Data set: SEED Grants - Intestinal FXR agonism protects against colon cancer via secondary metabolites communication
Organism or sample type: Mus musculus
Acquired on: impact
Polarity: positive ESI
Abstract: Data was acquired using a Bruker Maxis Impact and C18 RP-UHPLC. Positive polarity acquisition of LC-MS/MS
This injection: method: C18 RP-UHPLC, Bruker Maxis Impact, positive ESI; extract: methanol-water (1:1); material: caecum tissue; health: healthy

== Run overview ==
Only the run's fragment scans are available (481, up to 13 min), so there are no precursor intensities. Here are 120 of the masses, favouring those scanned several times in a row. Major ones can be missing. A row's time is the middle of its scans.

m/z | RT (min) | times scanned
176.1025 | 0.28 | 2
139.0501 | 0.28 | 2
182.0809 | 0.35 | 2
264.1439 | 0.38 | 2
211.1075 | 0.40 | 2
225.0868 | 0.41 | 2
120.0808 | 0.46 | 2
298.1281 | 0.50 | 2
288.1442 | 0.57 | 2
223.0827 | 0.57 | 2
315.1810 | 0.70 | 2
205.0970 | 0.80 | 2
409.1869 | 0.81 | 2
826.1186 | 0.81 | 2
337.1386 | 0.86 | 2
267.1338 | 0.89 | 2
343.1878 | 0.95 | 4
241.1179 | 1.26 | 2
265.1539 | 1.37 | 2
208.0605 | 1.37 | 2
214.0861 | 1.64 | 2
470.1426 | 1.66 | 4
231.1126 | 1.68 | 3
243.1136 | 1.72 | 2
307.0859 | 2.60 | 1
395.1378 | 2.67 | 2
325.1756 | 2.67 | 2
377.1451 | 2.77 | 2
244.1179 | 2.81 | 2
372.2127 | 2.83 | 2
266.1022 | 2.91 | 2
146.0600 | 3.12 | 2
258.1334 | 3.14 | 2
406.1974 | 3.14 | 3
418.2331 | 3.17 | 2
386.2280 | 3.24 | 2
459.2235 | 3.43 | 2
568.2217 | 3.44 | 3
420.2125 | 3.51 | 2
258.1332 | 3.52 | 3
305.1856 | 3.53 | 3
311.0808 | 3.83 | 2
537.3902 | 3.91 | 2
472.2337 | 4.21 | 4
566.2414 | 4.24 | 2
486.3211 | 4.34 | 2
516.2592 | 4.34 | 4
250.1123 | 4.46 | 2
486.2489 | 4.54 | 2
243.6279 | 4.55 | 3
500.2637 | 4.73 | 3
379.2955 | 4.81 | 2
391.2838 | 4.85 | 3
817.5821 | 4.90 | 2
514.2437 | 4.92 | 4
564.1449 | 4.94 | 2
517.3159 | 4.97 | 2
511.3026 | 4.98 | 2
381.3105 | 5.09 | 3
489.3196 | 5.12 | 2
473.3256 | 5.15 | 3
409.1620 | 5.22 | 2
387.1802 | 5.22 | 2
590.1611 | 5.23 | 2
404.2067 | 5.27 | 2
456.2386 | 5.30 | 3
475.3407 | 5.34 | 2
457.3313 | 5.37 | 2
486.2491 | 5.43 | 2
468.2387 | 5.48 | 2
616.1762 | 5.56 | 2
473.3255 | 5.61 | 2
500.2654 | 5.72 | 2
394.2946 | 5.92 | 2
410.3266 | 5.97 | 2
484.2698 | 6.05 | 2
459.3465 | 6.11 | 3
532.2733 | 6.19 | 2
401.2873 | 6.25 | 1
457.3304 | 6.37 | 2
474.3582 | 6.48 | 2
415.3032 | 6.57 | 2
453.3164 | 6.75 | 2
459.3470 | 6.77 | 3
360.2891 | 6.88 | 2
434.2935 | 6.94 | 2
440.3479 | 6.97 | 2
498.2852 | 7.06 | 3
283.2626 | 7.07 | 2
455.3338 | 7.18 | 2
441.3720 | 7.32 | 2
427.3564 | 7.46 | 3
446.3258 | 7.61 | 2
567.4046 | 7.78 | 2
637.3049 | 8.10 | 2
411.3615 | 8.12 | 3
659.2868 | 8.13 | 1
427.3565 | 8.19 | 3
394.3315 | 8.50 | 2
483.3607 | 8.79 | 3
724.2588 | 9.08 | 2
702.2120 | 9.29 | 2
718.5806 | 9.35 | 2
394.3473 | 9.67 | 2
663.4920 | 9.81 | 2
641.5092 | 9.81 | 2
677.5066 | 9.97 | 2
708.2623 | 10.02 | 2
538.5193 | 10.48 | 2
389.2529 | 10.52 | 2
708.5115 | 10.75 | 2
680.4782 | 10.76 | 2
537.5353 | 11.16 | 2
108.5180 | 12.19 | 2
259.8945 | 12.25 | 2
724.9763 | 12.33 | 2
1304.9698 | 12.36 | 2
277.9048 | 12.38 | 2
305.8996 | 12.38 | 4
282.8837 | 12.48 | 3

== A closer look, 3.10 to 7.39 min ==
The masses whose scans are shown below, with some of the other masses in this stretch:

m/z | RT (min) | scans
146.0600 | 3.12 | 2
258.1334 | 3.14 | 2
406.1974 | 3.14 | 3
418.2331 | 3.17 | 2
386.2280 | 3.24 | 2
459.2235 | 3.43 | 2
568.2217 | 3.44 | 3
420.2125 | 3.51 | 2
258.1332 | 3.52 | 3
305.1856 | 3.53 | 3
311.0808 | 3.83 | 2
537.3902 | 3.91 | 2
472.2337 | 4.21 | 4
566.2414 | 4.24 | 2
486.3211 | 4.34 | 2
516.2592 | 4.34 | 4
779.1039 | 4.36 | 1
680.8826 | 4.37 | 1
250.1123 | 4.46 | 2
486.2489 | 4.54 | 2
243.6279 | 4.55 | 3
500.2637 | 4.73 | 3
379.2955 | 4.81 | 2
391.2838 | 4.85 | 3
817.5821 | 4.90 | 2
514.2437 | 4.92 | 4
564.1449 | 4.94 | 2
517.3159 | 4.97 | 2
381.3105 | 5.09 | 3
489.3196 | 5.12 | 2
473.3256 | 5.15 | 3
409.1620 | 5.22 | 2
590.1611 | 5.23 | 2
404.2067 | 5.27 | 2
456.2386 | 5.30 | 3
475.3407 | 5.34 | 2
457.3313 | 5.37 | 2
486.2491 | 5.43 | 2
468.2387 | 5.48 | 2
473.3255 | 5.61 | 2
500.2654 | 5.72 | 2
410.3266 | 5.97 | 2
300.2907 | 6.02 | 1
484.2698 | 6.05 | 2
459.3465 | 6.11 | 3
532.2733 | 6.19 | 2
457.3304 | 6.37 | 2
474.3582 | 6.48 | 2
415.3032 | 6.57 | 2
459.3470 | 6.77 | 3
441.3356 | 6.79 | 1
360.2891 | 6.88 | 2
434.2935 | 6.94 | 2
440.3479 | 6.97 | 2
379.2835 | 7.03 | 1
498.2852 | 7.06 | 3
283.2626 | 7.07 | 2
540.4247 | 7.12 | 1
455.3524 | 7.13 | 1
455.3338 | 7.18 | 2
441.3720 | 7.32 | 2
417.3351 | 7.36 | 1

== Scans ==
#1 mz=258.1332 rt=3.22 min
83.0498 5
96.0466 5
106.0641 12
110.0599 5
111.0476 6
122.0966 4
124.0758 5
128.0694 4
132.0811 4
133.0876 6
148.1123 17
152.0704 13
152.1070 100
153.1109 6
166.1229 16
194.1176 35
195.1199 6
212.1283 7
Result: Ion C12H20NO5+, likely [M+H]+ of C12H19NO5; structure open.
Peak formulas, by exact mass:
83.0498 C5H7O+ (C7H13NO4 lost)
110.0599 C6H8NO+ (C6H12O4 lost)
124.0758 C7H10NO+ (C5H10O4 lost)
148.1123 C10H14N+ (C2H6O5 lost)
152.0704 C8H10NO2+ (C4H10O3 lost)
152.1070 C9H14NO+ (C3H6O4 lost)
166.1229 C10H16NO+ (C2H4O4 lost)
194.1176 C11H16NO2+ (CH2O2 + H2O lost)
212.1283 C11H18NO3+ (CH2O2 lost)

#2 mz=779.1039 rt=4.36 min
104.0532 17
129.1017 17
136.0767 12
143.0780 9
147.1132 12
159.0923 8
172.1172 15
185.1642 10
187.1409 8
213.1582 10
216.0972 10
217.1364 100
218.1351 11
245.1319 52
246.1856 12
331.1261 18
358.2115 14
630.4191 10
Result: Fragments with one fitting formula: 147.1132 C6H15N2O2+. No formula scored well. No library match.

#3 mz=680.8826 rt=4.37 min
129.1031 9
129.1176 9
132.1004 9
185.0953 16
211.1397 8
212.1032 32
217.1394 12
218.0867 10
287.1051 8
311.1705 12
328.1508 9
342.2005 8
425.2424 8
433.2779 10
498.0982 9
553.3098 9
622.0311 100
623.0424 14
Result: No formula scored well. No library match.

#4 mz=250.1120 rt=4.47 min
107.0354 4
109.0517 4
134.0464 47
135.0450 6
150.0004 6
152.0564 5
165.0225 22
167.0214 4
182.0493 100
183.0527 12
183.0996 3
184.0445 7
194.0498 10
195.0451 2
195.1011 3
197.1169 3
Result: Ion C11H16N5S+, likely [M+H]+ of C11H15N5S; structure open. Class: Imidazopyrimidines.
Peak formulas, by exact mass:
109.0517 C4H5N4+ (C7H11NS lost)
134.0464 C5H4N5+ (C6H12S lost)
165.0225 C6H5N4S+ (C5H11N lost)
182.0493 C6H8N5S+ (C5H8 lost)
194.0498 C7H8N5S+ (C4H8 lost)
Ranked candidates for C11H15N5S [M+H]+:
0.34 N-(3-methylbut-2-enyl)-2-methylsulfanyl-7H-purin-6-amine, CSc1nc(NCC=C(C)C)c2[nH]cnc2n1
0.66 something else

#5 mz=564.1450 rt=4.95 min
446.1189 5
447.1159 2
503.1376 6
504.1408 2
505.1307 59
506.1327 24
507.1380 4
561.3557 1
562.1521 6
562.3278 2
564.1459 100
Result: Ion C23H25Cl2FN9O3+; neutral C23H24Cl2FN9O3, RDBE 15; structure open.

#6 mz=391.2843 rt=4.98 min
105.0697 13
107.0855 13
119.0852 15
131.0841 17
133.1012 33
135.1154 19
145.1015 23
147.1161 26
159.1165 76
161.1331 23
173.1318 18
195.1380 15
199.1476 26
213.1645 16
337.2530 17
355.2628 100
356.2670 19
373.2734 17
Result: Ion C24H39O4+, likely [M+H]+ of C24H38O4; structure open. Class: Steroids and steroid derivatives.
Peak formulas, by exact mass:
105.0697 C8H9+
107.0855 C8H11+
119.0852 C9H11+
133.1012 C10H13+
145.1015 C11H13+
147.1161 C11H15+
159.1165 C12H15+
161.1331 C12H17+
173.1318 C13H17+
195.1380 C12H19O2+ (C12H20O2 lost)
199.1476 C15H19+ (C9H20O4 lost)
213.1645 C16H21+ (C8H18O4 lost)
337.2530 C24H33O+ (3 H2O lost)
355.2628 C24H35O2+ (2 H2O lost)
373.2734 C24H37O3+ (H2O lost)
Ranked candidates for C24H38O4 [M+H]+:
0.09 CC(CCC(=O)O)C1CCC2C3CC(=O)C4CC(O)CCC4(C)C3CCC12C
0.05 3beta,7beta-Dihydroxychol-5-en-24-oic Acid, CC(CCC(=O)O)C1CCC2C3C(O)C=C4CC(O)CCC4(C)C3CCC12C
0.86 something else

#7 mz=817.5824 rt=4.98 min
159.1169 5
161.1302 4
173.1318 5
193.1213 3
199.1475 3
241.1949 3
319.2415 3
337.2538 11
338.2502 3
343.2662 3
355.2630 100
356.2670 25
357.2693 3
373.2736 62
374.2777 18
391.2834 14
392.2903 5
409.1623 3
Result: The ion is C48H81O10+. Class: Steroids and steroid derivatives.
Peak formulas, by exact mass:
159.1169 C12H15+
173.1318 C13H17+
337.2538 C24H33O+
355.2630 C24H35O2+
373.2736 C24H37O3+
391.2834 C24H39O4+

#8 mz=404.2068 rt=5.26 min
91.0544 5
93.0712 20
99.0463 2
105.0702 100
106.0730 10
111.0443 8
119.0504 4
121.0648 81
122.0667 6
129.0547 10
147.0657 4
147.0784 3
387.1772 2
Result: Ion C22H30NO6+, likely [M+NH4]+ of C22H26O6; structure open.
Peak formulas, by exact mass:
91.0544 C7H7+
105.0702 C8H9+
111.0443 C6H7O2+
121.0648 C8H9O+
129.0547 C6H9O3+
Ranked candidates for C22H26O6 [M+NH4]+:
0.47 Cc1ccc(C2OC3COC(c4ccc(C)cc4)OC3C(C(O)CO)O2)cc1
0.09 Cc1ccc(C2OCC(C(O)C(O)C3COC(c4ccc(C)cc4)O3)O2)cc1
0.04 Cc1ccccc1C1OC2COC(c3ccccc3C)OC2C(C(O)CO)O1
0.03 Cc1ccc(C2OCC(C3OC(c4ccc(C)cc4)OC3C(O)CO)O2)cc1
0.37 something else

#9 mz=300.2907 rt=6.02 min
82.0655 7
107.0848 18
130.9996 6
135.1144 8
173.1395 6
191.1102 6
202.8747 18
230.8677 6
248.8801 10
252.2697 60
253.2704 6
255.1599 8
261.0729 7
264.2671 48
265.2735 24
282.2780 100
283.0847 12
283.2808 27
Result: The ion is C18H38NO2+. A better scan would help confirm this.

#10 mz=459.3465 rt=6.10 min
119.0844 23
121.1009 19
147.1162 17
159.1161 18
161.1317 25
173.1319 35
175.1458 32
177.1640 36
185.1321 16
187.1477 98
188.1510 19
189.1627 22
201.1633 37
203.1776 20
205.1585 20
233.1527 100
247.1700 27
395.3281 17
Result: Ion C29H47O4+, likely [M+H]+ of C29H46O4; structure open. Class: Prenol lipids.
Peak formulas, by exact mass:
121.1009 C9H13+
147.1162 C11H15+
159.1161 C12H15+
161.1317 C12H17+
173.1319 C13H17+
177.1640 C13H21+
185.1321 C14H17+
187.1477 C14H19+
201.1633 C15H21+
205.1585 C14H21O+
233.1527 C15H21O2+
247.1700 C16H23O2+

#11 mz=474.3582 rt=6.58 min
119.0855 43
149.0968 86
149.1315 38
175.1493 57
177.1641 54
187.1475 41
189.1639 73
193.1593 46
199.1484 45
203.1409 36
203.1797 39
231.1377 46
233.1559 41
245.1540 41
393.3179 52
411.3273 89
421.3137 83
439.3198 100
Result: Ion C29H48NO4+, likely [M+NH4]+ of C29H44O4; structure open.
Peak formulas, by exact mass:
119.0855 C9H11+
149.0968 C10H13O+
177.1641 C13H21+
187.1475 C14H19+
189.1639 C14H21+
193.1593 C13H21O+
199.1484 C15H19+
203.1797 C15H23+
231.1377 C15H19O2+
245.1540 C16H21O2+
411.3273 C28H43O2+ (CH5NO2 lost)
439.3198 C29H43O3+ (H2O + NH3 lost)
Ranked candidates for C29H44O4 [M+NH4]+:
0.06 CC(C)=CCCC1=C2C(CC3(C)C2CC(O)C2C4(C)CCC(O)C(C)C4CCC23C)OC1=O
0.03 30-Norhederagenin, C=C1CCC2(C(=O)O)CCC3(C)C(=CCC4C5(C)CCC(O)C(C)(CO)C5CCC43C)C2C1
0.03 CC1CCCC2(C(=O)O)CCC3(C)C(=CCC4C5(C)CC(=O)C(O)C(C)(C)C5CCC43C)C12
0.88 something else

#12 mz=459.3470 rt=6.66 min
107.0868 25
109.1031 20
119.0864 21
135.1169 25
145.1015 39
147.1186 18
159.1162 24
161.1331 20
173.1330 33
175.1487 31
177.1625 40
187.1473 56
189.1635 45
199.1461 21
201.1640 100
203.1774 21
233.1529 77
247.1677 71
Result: Ion C29H47O4+, likely [M+H]+ of C29H46O4; structure open. Class: Prenol lipids.
Peak formulas, by exact mass:
119.0864 C9H11+
135.1169 C10H15+
145.1015 C11H13+
159.1162 C12H15+
161.1331 C12H17+
173.1330 C13H17+
175.1487 C13H19+
187.1473 C14H19+
189.1635 C14H21+
201.1640 C15H21+
233.1529 C15H21O2+

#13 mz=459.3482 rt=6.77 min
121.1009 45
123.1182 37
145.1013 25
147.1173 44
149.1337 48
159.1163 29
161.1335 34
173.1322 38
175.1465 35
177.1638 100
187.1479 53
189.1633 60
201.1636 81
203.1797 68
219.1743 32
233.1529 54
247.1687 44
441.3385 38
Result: Ion C29H47O4+, likely [M+H]+ of C29H46O4; structure open. Class: Prenol lipids.
Peak formulas, by exact mass:
121.1009 C9H13+
145.1013 C11H13+
147.1173 C11H15+
159.1163 C12H15+
173.1322 C13H17+
177.1638 C13H21+
187.1479 C14H19+
189.1633 C14H21+
201.1636 C15H21+
203.1797 C15H23+
219.1743 C15H23O+
233.1529 C15H21O2+
247.1687 C16H23O2+

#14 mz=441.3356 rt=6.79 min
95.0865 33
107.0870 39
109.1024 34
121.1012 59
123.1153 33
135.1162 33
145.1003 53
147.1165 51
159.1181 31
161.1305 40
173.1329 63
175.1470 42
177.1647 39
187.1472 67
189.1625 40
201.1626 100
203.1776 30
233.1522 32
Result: Elutes with scan 12, and the two masses fit one molecule, C29H46O4, as [M+H]+ there and [M+H-H2O]+ here. So this ion is probably C29H45O3+.

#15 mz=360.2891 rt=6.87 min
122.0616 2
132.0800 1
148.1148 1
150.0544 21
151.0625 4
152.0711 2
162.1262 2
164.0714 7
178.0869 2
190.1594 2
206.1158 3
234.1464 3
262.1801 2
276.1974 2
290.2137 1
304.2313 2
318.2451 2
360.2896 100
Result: Ion formula probably C23H38NO2+.
Peak formulas, by exact mass:
132.0800 C9H10N+
150.0544 C8H8NO2+
151.0625 C8H9NO2+•
152.0711 C8H10NO2+
164.0714 C9H10NO2+ (C14H28 lost)
178.0869 C10H12NO2+ (C13H26 lost)
190.1594 C13H20N+ (C10H18O2 lost)
262.1801 C16H24NO2+ (C7H14 lost)
360.2896 C23H38NO2+ (precursor)

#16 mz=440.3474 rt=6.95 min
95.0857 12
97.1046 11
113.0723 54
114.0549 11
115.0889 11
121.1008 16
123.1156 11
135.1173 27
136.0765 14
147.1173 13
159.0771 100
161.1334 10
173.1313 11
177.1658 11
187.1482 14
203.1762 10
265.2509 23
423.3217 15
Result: Tentatively the lipid FA 18:1 amide of citrulline (C24H45N3O4, [M+H]+).
Peak formulas, by exact mass:
95.0857 C7H11+
114.0549 C5H8NO2+
121.1008 C9H13+
135.1173 C10H15+
136.0765 C8H10NO+
147.1173 C11H15+
159.0771 C6H11N2O3+
161.1334 C12H17+
187.1482 C14H19+
203.1762 C10H23N2O2+
423.3217 C24H43N2O4+ (NH3 lost)

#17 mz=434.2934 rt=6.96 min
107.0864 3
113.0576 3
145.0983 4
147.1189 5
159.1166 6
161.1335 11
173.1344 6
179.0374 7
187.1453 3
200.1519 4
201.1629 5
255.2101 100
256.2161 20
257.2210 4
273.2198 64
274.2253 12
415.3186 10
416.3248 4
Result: The ion is C22H44NO5S+. A better scan would help confirm this.
Peak formulas, by exact mass:
159.1166 C12H15+
161.1335 C12H17+
179.0374 C6H11O4S+
201.1629 C15H21+
255.2101 C19H27+

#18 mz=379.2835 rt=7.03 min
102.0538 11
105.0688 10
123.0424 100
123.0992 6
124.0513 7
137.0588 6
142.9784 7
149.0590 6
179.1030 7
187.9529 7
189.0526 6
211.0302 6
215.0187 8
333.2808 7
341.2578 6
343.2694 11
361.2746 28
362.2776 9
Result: Ion formula probably C23H39O4+. Much of the strong signal is not assigned to this ion.

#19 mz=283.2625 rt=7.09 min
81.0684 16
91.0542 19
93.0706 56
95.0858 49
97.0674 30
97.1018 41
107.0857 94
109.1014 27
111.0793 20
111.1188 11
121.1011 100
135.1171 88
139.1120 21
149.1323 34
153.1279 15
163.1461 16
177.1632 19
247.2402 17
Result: Ion C18H35O2+, likely [M+H]+ of C18H34O2; structure open. Class: Fatty Acyls.
Peak formulas, by exact mass:
91.0542 C7H7+
93.0706 C7H9+
95.0858 C7H11+ (C11H24O2 lost)
97.1018 C7H13+ (C11H22O2 lost)
107.0857 C8H11+
109.1014 C8H13+ (C10H22O2 lost)
121.1011 C9H13+
135.1171 C10H15+
139.1120 C9H15O+ (C9H20O lost)
149.1323 C11H17+
153.1279 C10H17O+ (C8H18O lost)

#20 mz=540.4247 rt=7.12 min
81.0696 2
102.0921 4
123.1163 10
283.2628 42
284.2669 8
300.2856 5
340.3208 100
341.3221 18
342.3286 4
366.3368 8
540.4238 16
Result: Ion C31H58NO6+, likely [M+H]+ of C31H57NO6; structure open. Class: Fatty Acyls.
Peak formulas, by exact mass:
102.0921 C5H12NO+
123.1163 C9H15+
283.2628 C18H35O2+
340.3208 C21H42NO2+
366.3368 C23H44NO2+ (C8H14O4 lost)
540.4238 C31H58NO6+ (precursor)
Ranked candidates for C31H57NO6 [M+H]+:
0.23 CCCCCCCCCCCCCCCC(=O)OCCN1C(C)(C)CC(OC(=O)CCC(=O)O)CC1(C)C (in silico)
0.77 something else

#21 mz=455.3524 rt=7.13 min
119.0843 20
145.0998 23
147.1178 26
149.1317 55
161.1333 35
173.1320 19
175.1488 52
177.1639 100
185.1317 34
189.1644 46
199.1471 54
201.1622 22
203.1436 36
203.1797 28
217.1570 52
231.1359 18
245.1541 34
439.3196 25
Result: Ion C30H47O3+, likely [M+H]+ of C30H46O3; structure open.
Peak formulas, by exact mass:
147.1178 C11H15+
149.1317 C11H17+
161.1333 C12H17+
173.1320 C13H17+
175.1488 C13H19+
177.1639 C13H21+
185.1317 C14H17+
189.1644 C14H21+
203.1436 C14H19O+
203.1797 C15H23+
245.1541 C16H21O2+
439.3196 C29H43O3+ (CH4 lost)

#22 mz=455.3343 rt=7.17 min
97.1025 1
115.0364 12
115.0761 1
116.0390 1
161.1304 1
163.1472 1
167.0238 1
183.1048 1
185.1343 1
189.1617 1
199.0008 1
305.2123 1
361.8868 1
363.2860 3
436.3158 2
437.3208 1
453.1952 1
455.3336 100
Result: Ion C24H48NaO6+, likely [M+Na]+ of C24H48O6; structure open. Class: Fatty Acyls.
Peak formulas, by exact mass:
115.0364 C3H8NaO3+
115.0761 C6H11O2+
163.1472 C12H19+
363.2860 C21H40NaO3+ (C3H8O3 lost)
455.3336 C24H48NaO6+ (precursor)

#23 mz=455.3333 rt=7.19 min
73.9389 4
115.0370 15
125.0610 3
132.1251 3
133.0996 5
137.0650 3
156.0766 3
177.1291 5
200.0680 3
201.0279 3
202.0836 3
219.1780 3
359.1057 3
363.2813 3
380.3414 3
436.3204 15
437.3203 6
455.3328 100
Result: The ion is C24H48NaO6+. A better scan would help confirm this.

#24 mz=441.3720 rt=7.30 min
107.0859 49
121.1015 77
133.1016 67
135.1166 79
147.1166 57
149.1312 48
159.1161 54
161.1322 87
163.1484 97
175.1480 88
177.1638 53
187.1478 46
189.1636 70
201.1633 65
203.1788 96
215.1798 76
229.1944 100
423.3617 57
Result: [M+H]+ of Soyaspongenol C (C30H48O2); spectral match. CC1(C)C=CC2(C)CCC3(C)C(=CCC4C5(C)CCC(O)C(C)(CO)C5CCC43C)C2C1. Class: Prenol lipids.
Peak formulas, by exact mass:
107.0859 C8H11+
121.1015 C9H13+
133.1016 C10H13+
135.1166 C10H15+
147.1166 C11H15+
159.1161 C12H15+
161.1322 C12H17+
163.1484 C12H19+
175.1480 C13H19+
177.1638 C13H21+
187.1478 C14H19+
189.1636 C14H21+
201.1633 C15H21+
203.1788 C15H23+
215.1798 C16H23+
229.1944 C17H25+
423.3617 C30H47O+ (H2O lost)

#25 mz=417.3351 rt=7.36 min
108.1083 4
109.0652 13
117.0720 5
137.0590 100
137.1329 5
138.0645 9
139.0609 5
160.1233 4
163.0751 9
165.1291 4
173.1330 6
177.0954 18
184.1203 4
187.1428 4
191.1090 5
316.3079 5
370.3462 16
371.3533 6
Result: Ion formula probably C27H45O3+.
Peak formulas, by exact mass:
109.0652 C7H9O+
137.0590 C8H9O2+
137.1329 C10H17+
163.0751 C10H11O2+
173.1330 C13H17+

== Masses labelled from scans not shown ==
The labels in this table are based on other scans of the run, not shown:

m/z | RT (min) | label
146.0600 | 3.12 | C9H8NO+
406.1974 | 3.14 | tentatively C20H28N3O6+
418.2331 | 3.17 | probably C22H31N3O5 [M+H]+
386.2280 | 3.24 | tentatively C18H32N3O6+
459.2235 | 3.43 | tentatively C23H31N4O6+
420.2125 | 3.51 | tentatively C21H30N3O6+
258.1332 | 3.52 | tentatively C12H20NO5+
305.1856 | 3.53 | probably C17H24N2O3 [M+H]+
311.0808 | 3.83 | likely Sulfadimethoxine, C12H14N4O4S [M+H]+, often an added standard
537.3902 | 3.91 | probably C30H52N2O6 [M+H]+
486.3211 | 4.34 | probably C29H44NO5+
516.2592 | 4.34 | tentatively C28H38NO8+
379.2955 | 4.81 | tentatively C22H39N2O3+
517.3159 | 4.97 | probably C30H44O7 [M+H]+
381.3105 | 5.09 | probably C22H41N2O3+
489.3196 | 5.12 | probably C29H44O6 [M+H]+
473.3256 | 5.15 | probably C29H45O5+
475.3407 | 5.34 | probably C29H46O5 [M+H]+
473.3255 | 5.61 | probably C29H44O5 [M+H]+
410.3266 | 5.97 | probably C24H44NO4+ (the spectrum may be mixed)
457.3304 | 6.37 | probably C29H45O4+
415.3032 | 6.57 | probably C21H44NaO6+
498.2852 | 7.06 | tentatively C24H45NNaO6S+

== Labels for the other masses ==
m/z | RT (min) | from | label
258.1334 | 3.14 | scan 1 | probably C12H19NO5 [M+H]+
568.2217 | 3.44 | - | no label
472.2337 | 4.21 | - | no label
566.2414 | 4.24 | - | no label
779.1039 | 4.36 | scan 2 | no label
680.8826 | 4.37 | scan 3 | no label
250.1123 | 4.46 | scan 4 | probably C11H15N5S [M+H]+
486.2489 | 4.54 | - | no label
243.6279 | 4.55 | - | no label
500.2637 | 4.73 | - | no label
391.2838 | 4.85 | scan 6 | probably C24H38O4 [M+H]+
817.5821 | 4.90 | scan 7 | C48H81O10+
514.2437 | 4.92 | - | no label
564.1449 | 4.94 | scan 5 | C23H25Cl2FN9O3+
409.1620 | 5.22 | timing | probably [M+Na]+ of the molecule that gives 404.2067 (C22H26O6)
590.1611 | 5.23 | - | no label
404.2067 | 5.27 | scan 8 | probably C22H26O6 [M+NH4]+
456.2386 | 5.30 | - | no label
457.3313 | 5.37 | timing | probably [M+H-H2O]+ of the molecule that gives 475.3407 (C29H46O5)
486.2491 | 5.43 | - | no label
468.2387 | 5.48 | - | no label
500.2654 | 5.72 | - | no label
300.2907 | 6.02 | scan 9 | probably C18H38NO2+
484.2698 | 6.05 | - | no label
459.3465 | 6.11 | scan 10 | probably C29H46O4 [M+H]+
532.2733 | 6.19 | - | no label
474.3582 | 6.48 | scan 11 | probably C29H44O4 [M+NH4]+
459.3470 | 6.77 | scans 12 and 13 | probably C29H46O4 [M+H]+
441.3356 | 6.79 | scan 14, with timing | probably [M+H-H2O]+ of the molecule that gives 459.3470 (C29H46O4)
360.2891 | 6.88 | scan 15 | tentatively C23H38NO2+
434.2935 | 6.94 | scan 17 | probably C22H44NO5S+
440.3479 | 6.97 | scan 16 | tentatively FA 18:1 amide of citrulline, C24H45N3O4 [M+H]+
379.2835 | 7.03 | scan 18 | tentatively C23H39O4+ (the spectrum may be mixed)
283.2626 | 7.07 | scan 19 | probably C18H34O2 [M+H]+
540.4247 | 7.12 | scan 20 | probably C31H57NO6 [M+H]+
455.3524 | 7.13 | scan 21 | probably C30H46O3 [M+H]+
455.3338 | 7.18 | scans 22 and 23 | probably C24H48O6 [M+Na]+
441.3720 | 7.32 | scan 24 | putatively Soyaspongenol C, C30H48O2 [M+H]+
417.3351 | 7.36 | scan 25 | tentatively C27H45O3+

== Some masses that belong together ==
- At 5.27 min, 2 masses probably come from one molecule, C22H26O6: 404.2067 [M+NH4]+ and 409.1620 [M+Na]+.
- At 5.34 min, 2 masses probably come from one molecule, C29H46O5: 475.3407 [M+H]+ and 457.3313 [M+H-H2O]+.
- At 6.77 min, 2 masses probably come from one molecule, C29H46O4: 459.3470 [M+H]+ and 441.3356 [M+H-H2O]+.